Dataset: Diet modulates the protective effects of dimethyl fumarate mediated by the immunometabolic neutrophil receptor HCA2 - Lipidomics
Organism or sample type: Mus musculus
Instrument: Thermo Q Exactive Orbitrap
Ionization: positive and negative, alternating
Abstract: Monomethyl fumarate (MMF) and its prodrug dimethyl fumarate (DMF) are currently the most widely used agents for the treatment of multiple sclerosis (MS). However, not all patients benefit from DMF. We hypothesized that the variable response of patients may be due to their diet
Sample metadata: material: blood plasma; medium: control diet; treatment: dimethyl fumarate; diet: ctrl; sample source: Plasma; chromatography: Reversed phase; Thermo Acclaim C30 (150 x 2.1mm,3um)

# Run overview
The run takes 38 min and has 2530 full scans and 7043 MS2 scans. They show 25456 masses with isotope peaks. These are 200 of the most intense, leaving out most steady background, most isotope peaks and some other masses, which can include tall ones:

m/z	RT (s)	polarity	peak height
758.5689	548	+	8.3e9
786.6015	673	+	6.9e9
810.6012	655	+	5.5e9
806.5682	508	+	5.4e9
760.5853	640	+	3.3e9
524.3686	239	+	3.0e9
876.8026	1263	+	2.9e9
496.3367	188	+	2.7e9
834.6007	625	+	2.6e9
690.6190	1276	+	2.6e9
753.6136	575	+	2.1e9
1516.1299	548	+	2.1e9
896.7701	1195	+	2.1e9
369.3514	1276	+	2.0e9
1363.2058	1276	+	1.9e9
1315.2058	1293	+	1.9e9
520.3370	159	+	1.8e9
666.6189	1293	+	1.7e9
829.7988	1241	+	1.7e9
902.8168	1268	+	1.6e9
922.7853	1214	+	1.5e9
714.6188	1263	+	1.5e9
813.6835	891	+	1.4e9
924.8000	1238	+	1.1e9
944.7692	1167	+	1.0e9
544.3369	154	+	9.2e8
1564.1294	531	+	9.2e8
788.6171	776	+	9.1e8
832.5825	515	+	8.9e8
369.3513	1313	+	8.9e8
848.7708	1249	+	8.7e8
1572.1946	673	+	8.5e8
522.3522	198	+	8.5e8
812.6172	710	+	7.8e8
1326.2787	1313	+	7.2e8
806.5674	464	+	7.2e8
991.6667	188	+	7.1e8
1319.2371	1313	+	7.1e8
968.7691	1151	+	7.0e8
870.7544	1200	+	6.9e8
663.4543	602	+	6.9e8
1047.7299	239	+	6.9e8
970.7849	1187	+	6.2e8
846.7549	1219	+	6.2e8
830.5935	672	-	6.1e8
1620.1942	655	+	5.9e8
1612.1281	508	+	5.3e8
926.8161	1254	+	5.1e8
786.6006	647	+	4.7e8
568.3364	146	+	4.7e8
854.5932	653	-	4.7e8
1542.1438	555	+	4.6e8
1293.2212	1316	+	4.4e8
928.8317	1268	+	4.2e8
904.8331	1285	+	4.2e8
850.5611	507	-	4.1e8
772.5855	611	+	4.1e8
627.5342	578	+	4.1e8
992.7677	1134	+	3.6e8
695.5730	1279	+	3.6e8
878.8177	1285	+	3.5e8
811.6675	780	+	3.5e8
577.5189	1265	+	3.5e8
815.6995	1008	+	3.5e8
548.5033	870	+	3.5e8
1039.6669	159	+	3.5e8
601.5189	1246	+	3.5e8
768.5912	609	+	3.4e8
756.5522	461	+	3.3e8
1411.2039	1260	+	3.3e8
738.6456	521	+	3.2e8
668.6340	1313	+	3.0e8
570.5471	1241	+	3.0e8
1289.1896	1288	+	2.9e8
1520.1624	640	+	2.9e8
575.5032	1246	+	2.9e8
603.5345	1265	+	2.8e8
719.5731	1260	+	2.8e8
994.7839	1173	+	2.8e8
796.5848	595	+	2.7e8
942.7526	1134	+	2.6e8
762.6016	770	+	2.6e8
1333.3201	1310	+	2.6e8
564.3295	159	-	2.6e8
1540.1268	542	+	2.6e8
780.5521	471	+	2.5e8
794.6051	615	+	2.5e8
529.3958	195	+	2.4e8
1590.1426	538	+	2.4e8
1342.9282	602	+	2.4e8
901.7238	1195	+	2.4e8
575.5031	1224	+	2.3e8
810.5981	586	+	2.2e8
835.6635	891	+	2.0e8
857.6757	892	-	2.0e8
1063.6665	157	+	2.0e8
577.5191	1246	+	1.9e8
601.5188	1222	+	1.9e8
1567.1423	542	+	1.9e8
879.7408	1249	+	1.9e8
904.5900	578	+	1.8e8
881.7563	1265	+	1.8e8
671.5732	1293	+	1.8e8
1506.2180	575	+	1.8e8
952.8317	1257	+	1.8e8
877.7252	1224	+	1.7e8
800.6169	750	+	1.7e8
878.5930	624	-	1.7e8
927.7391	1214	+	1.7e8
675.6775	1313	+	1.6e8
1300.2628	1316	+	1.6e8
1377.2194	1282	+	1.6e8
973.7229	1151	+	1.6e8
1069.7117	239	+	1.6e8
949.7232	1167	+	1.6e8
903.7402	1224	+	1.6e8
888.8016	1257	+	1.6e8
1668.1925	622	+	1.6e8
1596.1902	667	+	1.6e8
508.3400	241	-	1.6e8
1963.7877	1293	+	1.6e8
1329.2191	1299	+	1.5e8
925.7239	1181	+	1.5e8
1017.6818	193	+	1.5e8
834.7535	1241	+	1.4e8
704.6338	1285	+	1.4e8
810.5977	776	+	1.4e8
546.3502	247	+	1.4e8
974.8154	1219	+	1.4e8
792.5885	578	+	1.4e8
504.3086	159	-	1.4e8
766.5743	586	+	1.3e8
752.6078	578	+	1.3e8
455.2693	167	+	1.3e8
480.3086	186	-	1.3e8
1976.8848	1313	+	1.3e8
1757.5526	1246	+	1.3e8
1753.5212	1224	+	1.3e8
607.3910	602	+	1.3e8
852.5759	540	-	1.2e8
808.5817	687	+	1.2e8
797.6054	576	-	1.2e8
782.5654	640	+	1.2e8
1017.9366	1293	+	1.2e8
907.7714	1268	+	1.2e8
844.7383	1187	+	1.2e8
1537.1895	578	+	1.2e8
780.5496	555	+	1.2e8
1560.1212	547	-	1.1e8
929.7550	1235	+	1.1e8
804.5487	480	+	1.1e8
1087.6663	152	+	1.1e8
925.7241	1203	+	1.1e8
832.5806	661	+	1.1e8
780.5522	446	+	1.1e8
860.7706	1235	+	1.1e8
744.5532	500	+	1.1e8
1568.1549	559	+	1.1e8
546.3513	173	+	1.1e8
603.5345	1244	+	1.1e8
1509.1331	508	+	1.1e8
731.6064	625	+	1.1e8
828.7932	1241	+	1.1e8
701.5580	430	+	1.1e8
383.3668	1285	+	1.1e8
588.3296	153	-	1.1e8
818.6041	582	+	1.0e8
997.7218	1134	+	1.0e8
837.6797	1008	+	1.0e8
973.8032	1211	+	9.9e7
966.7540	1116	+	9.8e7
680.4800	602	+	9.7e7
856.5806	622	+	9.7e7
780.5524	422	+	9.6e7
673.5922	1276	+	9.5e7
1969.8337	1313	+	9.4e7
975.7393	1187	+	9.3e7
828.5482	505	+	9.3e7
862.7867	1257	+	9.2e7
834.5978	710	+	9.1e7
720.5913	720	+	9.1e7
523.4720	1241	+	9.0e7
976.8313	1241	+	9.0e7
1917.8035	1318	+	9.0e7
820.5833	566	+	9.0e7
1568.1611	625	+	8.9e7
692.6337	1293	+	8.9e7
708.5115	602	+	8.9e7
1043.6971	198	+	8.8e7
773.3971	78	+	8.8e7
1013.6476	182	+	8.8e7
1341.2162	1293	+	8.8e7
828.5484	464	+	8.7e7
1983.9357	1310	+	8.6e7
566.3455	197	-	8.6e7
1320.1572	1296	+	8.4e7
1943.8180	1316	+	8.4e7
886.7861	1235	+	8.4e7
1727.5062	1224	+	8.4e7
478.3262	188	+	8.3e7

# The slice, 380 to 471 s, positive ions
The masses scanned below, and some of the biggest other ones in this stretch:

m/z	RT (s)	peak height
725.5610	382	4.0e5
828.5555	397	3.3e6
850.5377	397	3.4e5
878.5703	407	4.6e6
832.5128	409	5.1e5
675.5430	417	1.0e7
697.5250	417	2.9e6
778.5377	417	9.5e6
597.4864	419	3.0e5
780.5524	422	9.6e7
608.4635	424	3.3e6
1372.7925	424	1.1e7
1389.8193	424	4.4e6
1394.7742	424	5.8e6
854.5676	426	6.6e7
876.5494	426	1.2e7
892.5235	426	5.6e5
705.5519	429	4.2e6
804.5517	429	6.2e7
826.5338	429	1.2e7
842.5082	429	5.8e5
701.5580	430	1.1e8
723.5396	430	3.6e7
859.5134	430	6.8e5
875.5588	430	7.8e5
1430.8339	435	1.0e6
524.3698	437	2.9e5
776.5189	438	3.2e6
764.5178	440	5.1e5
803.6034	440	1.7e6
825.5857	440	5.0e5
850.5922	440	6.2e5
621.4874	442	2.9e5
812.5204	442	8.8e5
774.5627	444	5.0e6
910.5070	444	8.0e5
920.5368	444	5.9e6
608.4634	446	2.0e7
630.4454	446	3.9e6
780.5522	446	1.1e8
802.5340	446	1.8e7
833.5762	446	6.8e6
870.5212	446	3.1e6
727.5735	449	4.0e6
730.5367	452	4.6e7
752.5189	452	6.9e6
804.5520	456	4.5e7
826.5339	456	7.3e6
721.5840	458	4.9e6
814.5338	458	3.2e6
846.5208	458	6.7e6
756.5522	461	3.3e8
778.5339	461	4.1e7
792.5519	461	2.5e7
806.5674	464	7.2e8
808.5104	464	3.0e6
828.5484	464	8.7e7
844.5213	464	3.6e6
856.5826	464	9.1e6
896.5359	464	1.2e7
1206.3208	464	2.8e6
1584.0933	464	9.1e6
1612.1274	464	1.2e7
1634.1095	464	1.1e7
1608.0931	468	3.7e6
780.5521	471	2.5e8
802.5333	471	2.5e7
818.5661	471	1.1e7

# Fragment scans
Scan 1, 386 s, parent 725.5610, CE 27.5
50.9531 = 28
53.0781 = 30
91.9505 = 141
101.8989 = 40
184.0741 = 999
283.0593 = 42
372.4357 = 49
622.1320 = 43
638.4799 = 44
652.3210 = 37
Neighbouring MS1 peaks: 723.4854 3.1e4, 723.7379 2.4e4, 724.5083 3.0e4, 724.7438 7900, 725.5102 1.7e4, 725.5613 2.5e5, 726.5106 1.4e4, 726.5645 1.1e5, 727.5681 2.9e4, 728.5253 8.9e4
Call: C41H78N2O6P+; most likely C41H77N2O6P as [M+H]+. No structure assigned.
Peak assignments: m/z 184.0741 C5H15NO4P+

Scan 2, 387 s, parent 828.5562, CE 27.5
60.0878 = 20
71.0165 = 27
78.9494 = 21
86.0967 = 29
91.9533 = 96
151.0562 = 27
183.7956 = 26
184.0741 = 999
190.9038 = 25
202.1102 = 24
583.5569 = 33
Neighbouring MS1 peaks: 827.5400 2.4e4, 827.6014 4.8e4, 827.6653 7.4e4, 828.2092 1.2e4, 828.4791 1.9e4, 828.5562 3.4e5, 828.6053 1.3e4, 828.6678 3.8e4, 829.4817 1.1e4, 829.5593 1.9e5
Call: [M+H]+ of PC 40:9, C48H78NO8P (rule-based lipid annotation).
Peak assignments: m/z 184.0741 C5H15NO4P+

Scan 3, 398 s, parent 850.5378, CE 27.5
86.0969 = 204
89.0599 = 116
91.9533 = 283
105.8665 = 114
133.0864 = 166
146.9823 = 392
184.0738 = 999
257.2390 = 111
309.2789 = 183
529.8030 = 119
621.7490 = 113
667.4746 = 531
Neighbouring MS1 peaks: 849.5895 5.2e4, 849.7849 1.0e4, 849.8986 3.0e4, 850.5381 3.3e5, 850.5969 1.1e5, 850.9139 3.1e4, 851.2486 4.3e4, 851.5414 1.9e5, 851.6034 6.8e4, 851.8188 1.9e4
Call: Appears at about the same time as scan 2, and the two masses fit one molecule, C48H78NO8P, as [M+H]+ there and [M+Na]+ here. That would make the ion C48H78NNaO8P+.
Peak assignments: m/z 86.0969 C5H12N+; m/z 146.9823 C2H5NaO4P+

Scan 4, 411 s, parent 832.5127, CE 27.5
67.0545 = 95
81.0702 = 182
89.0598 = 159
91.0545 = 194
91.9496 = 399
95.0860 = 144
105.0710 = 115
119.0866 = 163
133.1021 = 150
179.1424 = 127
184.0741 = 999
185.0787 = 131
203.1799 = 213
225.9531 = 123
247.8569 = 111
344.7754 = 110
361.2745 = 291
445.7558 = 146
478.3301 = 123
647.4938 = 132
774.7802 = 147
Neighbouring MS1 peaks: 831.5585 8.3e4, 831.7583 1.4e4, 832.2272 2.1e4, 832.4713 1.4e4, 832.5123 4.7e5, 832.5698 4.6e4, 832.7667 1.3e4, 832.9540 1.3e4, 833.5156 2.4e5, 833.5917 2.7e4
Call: A weak lead: PS 40:8, C46H74NO10P, [M+H]+.
Peak assignments: m/z 67.0545 C5H7+; m/z 81.0702 C6H9+; m/z 91.0545 C7H7+; m/z 95.0860 C7H11+; m/z 105.0710 C8H9+; m/z 119.0866 C9H11+; m/z 133.1021 C10H13+; m/z 179.1424 C12H19O+; m/z 184.0741 C5H15NO4P+; m/z 203.1799 C15H23+; m/z 225.9531 C4H3O9P+•; m/z 361.2745 C23H37O3+

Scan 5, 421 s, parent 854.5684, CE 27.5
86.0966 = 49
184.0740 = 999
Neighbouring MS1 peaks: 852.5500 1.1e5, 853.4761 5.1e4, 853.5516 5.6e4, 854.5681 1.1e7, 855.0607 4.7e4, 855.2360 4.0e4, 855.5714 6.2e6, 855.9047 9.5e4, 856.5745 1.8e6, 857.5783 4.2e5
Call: Lipid PC 42:10 (C50H80NO8P, [M+H]+); chains and positions are not fixed.
Peak assignments: m/z 86.0966 C5H12N+; m/z 184.0740 C5H15NO4P+

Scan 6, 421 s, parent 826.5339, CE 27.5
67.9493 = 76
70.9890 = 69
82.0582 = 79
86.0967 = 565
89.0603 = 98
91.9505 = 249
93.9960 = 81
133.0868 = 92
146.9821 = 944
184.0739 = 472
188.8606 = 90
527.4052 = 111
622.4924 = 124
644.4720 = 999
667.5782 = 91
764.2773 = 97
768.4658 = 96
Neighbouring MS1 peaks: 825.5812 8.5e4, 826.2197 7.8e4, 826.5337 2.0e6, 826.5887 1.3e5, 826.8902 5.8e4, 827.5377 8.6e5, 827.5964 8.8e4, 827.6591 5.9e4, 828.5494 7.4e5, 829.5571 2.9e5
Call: Lipid PC 38:7 (C46H78NO8P, [M+Na]+); chains and positions are not fixed. This ion alone may not settle the call.
Peak assignments: m/z 86.0967 C5H12N+; m/z 146.9821 C2H5NaO4P+; m/z 622.4924 C35H70NNaO4P+; m/z 768.4658 C42H68NNaO8P+ loss of C4H10

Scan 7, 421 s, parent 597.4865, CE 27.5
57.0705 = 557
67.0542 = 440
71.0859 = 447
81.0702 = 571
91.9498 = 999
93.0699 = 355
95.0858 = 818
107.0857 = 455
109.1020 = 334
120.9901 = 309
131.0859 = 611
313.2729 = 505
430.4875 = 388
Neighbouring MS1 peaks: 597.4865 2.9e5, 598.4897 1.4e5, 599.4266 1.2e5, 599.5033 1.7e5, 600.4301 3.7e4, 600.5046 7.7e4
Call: Composition C39H65O4+; not identified further. A better scan would help confirm this.
Peak assignments: m/z 57.0705 C4H9+; m/z 67.0542 C5H7+; m/z 71.0859 C5H11+; m/z 81.0702 C6H9+; m/z 93.0699 C7H9+; m/z 95.0858 C7H11+; m/z 107.0857 C8H11+; m/z 109.1020 C8H13+; m/z 131.0859 C10H11+; m/z 313.2729 C19H37O3+

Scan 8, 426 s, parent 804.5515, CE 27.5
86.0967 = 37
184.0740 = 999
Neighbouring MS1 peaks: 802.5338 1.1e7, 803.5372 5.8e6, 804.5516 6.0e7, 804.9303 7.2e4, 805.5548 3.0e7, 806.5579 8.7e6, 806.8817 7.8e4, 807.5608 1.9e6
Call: Appears at about the same time as scan 6, and the two masses fit one molecule, C46H78NO8P, as [M+Na]+ there and [M+H]+ here. Lipid PC 38:7 (C46H78NO8P, [M+H]+); chains and positions are not fixed.
Peak assignments: m/z 184.0740 C5H15NO4P+

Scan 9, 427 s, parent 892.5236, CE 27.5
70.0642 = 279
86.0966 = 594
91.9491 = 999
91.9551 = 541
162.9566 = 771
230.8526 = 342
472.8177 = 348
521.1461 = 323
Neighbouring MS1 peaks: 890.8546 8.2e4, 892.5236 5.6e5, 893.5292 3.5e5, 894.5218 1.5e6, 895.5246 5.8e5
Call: Comes out with scan 5, and the two masses fit one molecule, C50H80NO8P, as [M+H]+ there and [M+K]+ here. That would make the ion C50H80KNO8P+.

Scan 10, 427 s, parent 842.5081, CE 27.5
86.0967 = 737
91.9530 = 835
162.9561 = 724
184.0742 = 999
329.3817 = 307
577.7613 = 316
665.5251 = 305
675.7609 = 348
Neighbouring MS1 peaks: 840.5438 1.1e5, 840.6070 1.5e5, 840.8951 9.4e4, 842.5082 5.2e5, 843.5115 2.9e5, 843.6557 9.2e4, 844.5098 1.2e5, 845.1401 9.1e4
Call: Elutes with scan 6, and together they fit one molecule, C46H78NO8P, as [M+Na]+ there and [M+K]+ here. Probably PC 38:7, C46H78NO8P, as [M+K]+. This ion alone may not settle the call.
Peak assignments: m/z 86.0967 C5H12N+; m/z 162.9561 C2H5KO4P+

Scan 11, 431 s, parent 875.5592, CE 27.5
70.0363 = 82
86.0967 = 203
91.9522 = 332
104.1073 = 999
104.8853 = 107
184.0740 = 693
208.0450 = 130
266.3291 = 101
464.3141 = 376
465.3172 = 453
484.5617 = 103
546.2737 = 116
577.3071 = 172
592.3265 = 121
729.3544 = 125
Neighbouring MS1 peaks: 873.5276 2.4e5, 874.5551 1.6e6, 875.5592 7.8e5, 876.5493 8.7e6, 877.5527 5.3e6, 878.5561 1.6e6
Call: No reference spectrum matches. No formula scored well. Low-mass fragments fit 104.1073 C5H14NO+, 86.0967 C5H12N+. Often a marker: 104.1073 (choline); isomers are possible.

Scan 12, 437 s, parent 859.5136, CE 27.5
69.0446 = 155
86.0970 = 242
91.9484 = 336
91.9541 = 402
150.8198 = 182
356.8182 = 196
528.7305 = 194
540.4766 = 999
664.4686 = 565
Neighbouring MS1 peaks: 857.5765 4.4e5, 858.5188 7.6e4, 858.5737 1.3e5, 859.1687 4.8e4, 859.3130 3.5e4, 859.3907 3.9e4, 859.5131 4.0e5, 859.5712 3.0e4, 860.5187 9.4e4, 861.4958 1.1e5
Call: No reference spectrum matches. No formula scored well. Low-mass fragments fit 86.0970 C5H12N+, 69.0446 C3H5N2+. Often a marker: 86.0970 (leucine or isoleucine immonium); isomers are possible.

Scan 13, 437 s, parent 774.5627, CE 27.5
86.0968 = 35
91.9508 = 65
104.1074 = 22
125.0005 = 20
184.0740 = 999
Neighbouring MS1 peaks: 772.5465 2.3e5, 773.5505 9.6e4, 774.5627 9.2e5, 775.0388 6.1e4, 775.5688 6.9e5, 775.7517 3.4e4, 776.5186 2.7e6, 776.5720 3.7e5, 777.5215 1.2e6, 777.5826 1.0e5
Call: Probably PC 34:2;O, C42H80NO9P, as [M+H]+.
Peak assignments: m/z 184.0740 C5H15NO4P+

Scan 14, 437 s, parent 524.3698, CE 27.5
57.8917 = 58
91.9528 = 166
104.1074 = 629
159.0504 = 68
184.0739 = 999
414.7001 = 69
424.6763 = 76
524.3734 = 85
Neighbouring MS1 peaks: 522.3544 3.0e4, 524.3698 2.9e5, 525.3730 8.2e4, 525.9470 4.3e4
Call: Level 3: LPC 18:0 | C26H54NO7P | [M+H]+.
Peak assignments: m/z 104.1074 C5H14NO+; m/z 184.0739 C5H15NO4P+; m/z 524.3734 C26H55NO7P+ precursor

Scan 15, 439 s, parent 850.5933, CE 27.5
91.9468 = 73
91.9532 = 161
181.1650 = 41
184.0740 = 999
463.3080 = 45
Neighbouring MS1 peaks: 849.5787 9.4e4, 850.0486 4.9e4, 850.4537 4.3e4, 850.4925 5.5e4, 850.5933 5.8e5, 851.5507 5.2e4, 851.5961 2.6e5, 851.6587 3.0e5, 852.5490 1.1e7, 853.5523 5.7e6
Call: Probably PC 40:6;O, C48H84NO9P, as [M+H]+.
Peak assignments: m/z 184.0740 C5H15NO4P+; m/z 463.3080 C27H43O6+

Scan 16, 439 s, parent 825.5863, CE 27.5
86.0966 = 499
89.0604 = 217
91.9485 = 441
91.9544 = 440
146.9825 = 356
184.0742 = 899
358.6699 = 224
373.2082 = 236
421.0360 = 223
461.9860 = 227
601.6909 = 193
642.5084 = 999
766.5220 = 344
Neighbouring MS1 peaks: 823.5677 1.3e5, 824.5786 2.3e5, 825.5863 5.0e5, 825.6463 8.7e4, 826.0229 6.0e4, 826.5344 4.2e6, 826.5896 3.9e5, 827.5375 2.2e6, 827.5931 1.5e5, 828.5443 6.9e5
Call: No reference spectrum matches. No formula scored well. Low-mass fragments fit 89.0604 C4H9O2+, 86.0966 C5H12N+. Often a marker: 89.0604 (polyethylene glycol unit); isomers are possible.

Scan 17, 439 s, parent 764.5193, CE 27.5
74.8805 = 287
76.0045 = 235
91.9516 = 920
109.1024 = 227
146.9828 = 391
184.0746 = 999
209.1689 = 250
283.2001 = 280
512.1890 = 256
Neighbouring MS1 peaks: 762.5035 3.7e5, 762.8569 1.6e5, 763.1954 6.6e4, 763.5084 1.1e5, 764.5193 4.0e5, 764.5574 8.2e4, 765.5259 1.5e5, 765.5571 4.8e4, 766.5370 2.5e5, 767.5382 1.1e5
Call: Ion formula probably C43H75NO8P+.

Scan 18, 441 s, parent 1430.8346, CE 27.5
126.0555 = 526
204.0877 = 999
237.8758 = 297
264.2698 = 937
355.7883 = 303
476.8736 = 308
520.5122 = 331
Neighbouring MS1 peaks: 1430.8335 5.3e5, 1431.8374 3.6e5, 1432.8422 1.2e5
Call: Ion formula probably C68H124N3O28+.
Candidates, with the chance of each: Forssman d18:1/16:0, CCCCCCCCCCCCCC=CC(O)C(COC1OC(CO)C(OC2OC(CO)C(OC3OC(CO)C(O)C(OC4OC(CO)C(O)C(OC5OC(CO)C(O)C(O)C5NC(C)=O)C4NC(C)=O)C3O)C(O)C2O)C(O)C1O)NC(=O)CCCCCCCCCCCCCCC as [M+H]+, p=0.17; CCCCCCCCCCCCCC=CC(O)C(COC1OC(CO)C(OC2OC(CO)C(O)C(OC3OC(CO)C(OC4OC(CO)C(O)C(OC5OC(CO)C(O)C(O)C5NC(C)=O)C4O)C(O)C3NC(C)=O)C2O)C(O)C1O)NC(=O)CCCCCCCCCCCCCCC as [M+H]+, p=0.06; i-Forssman d18:1/16:0, CCCCCCCCCCCCCC=CC(O)C(COC1OC(CO)C(OC2OC(CO)C(O)C(OC3OC(CO)C(O)C(OC4OC(CO)C(O)C(OC5OC(CO)C(O)C(O)C5NC(C)=O)C4NC(C)=O)C3O)C2O)C(O)C1O)NC(=O)CCCCCCCCCCCCCCC as [M+H]+, p=0.06; GalNAcGalGb3Cer d18:0/18:3, CCCCCC=CCC=CCC=CCCCCC(=O)NC(COC1OC(CO)C(OC2OC(CO)C(OC3OC(CO)C(O)C(OC4OC(CO)C(O)C(OC5OC(CO)C(O)C(O)C5NC(C)=O)C4O)C3O)C(O)C2O)C(O)C1O)C(O)CCCCCCCCCCCCCCC as [M+NH4]+, p=0.06; Fuc-GA1 t18:0/18:3, CCC=CCC=CCC=CCCCCCCCC(=O)NC(COC1OC(CO)C(OC2OC(CO)C(OC3OC(CO)C(O)C(OC4OC(CO)C(O)C(O)C4OC4OC(C)C(O)C(O)C4O)C3NC(C)=O)C(O)C2O)C(O)C1O)C(O)C(O)CCCCCCCCCCCCCC as [M+NH4]+, p=0.05; other, p=0.60
Peak assignments: m/z 126.0555 C6H8NO2+; m/z 204.0877 C8H14NO5+; m/z 264.2698 C18H34N+

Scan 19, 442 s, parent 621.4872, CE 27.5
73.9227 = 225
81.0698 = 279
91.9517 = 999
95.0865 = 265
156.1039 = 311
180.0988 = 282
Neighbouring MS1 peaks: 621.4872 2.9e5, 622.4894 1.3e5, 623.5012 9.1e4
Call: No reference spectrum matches. No formula scored well. Low-mass fragments fit 95.0865 C7H11+, 81.0698 C6H9+.

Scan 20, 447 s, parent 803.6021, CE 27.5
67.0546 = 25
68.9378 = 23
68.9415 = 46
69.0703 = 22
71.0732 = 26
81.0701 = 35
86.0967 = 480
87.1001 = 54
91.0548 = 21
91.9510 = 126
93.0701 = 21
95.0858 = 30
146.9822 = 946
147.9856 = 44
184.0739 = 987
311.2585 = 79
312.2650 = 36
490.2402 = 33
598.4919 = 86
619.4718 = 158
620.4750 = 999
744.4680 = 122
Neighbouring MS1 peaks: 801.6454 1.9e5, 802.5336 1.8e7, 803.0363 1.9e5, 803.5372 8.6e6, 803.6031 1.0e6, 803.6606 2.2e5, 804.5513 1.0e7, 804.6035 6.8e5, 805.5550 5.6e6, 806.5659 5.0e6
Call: Ion formula probably C47H84N2O6P+. The spectrum may be mixed.

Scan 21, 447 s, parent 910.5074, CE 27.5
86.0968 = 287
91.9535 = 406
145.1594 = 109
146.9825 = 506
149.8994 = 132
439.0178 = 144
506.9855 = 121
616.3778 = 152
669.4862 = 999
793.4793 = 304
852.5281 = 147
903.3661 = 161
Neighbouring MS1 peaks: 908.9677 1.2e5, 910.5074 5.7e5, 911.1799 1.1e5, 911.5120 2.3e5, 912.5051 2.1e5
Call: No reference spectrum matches. No formula scored well. Low-mass fragments fit 145.1594 C9H21O+, 86.0968 C5H12N+. Often a marker: 86.0968 (leucine or isoleucine immonium); isomers are possible.

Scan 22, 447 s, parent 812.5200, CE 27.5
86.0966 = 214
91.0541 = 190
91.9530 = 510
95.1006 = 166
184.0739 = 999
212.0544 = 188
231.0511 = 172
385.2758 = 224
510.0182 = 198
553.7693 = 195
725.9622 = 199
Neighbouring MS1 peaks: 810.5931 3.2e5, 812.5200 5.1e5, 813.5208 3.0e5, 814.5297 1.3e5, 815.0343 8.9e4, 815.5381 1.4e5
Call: Appears at about the same time as scan 13, and the two masses fit one molecule, C42H80NO9P, as [M+H]+ there and [M+K]+ here. So this ion is probably C42H80KNO9P+.

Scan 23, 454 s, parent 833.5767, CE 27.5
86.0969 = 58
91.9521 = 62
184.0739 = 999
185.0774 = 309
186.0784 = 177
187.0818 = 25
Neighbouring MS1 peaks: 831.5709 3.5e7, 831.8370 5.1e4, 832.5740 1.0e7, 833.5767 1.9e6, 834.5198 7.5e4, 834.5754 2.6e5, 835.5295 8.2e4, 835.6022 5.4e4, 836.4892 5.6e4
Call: Ion formula probably C47H82N2O8P+. This ion alone may not settle the call.
Peak assignments: m/z 86.0969 C5H12N+; m/z 184.0739 C5H15NO4P+

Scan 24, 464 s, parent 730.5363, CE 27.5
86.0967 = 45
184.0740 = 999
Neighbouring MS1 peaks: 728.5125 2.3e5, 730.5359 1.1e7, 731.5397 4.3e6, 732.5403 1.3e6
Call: Composition C40H77NO8P+; not identified further. Likely class: Glycerophospholipids.
Peak assignments: m/z 86.0967 C5H12N+; m/z 184.0740 C5H15NO4P+

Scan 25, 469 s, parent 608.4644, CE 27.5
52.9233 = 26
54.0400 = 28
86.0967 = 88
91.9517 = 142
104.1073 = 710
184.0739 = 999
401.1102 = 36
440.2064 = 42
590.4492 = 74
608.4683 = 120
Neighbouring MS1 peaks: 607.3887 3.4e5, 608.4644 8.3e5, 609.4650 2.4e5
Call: Level 3: LPC 24:0 | C32H66NO7P | [M+H]+.
Peak assignments: m/z 86.0967 C5H12N+; m/z 104.1073 C5H14NO+; m/z 184.0739 C5H15NO4P+; m/z 608.4683 C32H67NO7P+ precursor

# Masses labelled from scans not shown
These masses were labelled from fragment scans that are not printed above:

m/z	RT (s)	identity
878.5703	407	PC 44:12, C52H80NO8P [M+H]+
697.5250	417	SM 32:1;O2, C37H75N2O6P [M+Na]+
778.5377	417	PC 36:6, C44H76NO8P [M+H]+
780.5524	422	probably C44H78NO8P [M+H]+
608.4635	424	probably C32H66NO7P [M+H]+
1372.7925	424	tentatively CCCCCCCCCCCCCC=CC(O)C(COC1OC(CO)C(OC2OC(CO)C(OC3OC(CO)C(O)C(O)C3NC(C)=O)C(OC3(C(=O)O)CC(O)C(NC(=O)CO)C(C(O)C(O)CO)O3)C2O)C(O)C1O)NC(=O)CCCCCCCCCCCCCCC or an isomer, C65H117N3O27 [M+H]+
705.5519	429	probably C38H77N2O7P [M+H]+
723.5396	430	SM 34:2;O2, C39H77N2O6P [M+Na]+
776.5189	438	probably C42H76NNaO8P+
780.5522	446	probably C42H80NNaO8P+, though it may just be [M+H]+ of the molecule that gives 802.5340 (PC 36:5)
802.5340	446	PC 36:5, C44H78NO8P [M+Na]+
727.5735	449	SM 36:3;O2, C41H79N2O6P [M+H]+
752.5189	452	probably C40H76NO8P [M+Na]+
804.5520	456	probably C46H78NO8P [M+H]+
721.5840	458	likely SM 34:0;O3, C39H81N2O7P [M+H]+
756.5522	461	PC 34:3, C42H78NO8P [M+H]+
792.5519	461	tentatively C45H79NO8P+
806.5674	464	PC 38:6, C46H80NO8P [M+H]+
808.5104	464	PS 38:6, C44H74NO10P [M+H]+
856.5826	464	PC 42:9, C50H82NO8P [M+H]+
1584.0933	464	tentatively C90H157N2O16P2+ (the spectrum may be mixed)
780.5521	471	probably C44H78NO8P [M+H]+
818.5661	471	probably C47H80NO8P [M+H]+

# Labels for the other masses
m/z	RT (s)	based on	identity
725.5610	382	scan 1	probably C41H77N2O6P [M+H]+
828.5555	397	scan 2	PC 40:9, C48H78NO8P [M+H]+
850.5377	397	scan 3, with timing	probably [M+Na]+ of the molecule that gives 828.5555 (PC 40:9)
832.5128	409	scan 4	tentatively PS 40:8, C46H74NO10P [M+H]+
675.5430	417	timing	probably [M+H]+ of the molecule that gives 697.5250 (SM 32:1;O2)
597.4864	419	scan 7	probably C39H65O4+
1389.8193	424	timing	probably [M+NH4]+ of the molecule that gives 1372.7925 (C65H117N3O27)
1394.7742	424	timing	probably [M+Na]+ of the molecule that gives 1372.7925 (C65H117N3O27)
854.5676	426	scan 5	PC 42:10, C50H80NO8P [M+H]+
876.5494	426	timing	probably [M+Na]+ of the molecule that gives 854.5676 (PC 42:10)
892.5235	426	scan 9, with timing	probably [M+K]+ of the molecule that gives 854.5676 (PC 42:10)
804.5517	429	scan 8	PC 38:7, C46H78NO8P [M+H]+
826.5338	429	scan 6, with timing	probably [M+Na]+ of the molecule that gives 804.5517 (PC 38:7)
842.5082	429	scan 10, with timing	probably [M+K]+ of the molecule that gives 804.5517 (PC 38:7)
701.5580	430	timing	probably [M+H]+ of the molecule that gives 723.5396 (SM 34:2;O2)
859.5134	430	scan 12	unknown
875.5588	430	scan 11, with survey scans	probably an isotope peak of 874.5554
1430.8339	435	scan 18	tentatively C68H124N3O28+
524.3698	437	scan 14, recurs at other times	LPC 18:0, C26H54NO7P [M+H]+ (perhaps background, or a peak's tail)
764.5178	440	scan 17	tentatively C43H75NO8P+
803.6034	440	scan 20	tentatively C47H84N2O6P+ (the spectrum may be mixed)
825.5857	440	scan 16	unknown
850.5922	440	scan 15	likely PC 40:6;O, C48H84NO9P [M+H]+
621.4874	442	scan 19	unknown
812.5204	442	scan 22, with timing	probably [M+K]+ of the molecule that gives 774.5627 (likely PC 34:2;O)
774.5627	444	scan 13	likely PC 34:2;O, C42H80NO9P [M+H]+
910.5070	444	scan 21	unknown
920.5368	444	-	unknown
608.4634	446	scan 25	LPC 24:0, C32H66NO7P [M+H]+
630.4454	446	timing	probably [M+Na]+ of the molecule that gives 608.4634 (LPC 24:0)
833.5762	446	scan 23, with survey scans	probably an isotope peak of 830.5678, and not the ion that its scan alone suggests
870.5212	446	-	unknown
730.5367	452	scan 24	C40H77NO8P+
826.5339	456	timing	probably [M+Na]+ of the molecule that gives 804.5520 (C46H78NO8P)
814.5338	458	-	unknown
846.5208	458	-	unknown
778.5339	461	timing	probably [M+Na]+ of the molecule that gives 756.5522 (PC 34:3)
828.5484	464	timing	probably [M+Na]+ of the molecule that gives 806.5674 (PC 38:6)
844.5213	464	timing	probably [M+K]+ of the molecule that gives 806.5674 (PC 38:6)
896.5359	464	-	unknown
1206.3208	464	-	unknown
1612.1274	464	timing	probably [2M+H]+ of the molecule that gives 806.5674 (PC 38:6)
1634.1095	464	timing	probably [2M+Na]+ of the molecule that gives 806.5674 (PC 38:6)
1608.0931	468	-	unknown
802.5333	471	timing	probably [M+Na]+ of the molecule that gives 780.5521 (C44H78NO8P)

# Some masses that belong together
- At 397 s, 2 masses probably come from one molecule, PC 40:9 (C48H78NO8P): 828.5555 [M+H]+ and 850.5377 [M+Na]+.
- At 417 s, 2 masses probably come from one molecule, SM 32:1;O2 (C37H75N2O6P): 697.5250 [M+Na]+ and 675.5430 [M+H]+.
- At 424 s, 3 masses probably come from one molecule, tentatively CCCCCCCCCCCCCC=CC(O)C(COC1OC(CO)C(OC2OC(CO)C(OC3OC(CO)C(O)C(O)C3NC(C)=O)C(OC3(C(=O)O)CC(O)C(NC(=O)CO)C(C(O)C(O)CO)O3)C2O)C(O)C1O)NC(=O)CCCCCCCCCCCCCCC or an isomer (C65H117N3O27): 1372.7925 [M+H]+, 1394.7742 [M+Na]+ and 1389.8193 [M+NH4]+.
- At 426 s, 3 masses probably come from one molecule, PC 42:10 (C50H80NO8P): 854.5676 [M+H]+, 876.5494 [M+Na]+ and 892.5235 [M+K]+.
- At 429 s, 3 masses probably come from one molecule, PC 38:7 (C46H78NO8P): 804.5517 [M+H]+, 826.5338 [M+Na]+ and 842.5082 [M+K]+.
- At 430 s, 2 masses probably come from one molecule, SM 34:2;O2 (C39H77N2O6P): 723.5396 [M+Na]+ and 701.5580 [M+H]+.
- At 444 s, 2 masses probably come from one molecule, likely PC 34:2;O (C42H80NO9P): 774.5627 [M+H]+ and 812.5204 [M+K]+.
- At 446 s, 2 masses probably come from one molecule, LPC 24:0 (C32H66NO7P): 608.4634 [M+H]+ and 630.4454 [M+Na]+.
- At 456 s, 2 masses probably come from one molecule, C46H78NO8P: 804.5520 [M+H]+ and 826.5339 [M+Na]+.
- At 461 s, 2 masses probably come from one molecule, PC 34:3 (C42H78NO8P): 756.5522 [M+H]+ and 778.5339 [M+Na]+.
- At 464 s, 5 masses probably come from one molecule, PC 38:6 (C46H80NO8P): 806.5674 [M+H]+, 828.5484 [M+Na]+, 844.5213 [M+K]+, 1612.1274 [2M+H]+ and 1634.1095 [2M+Na]+.
- At 471 s, 2 masses probably come from one molecule, C44H78NO8P: 780.5521 [M+H]+ and 802.5333 [M+Na]+.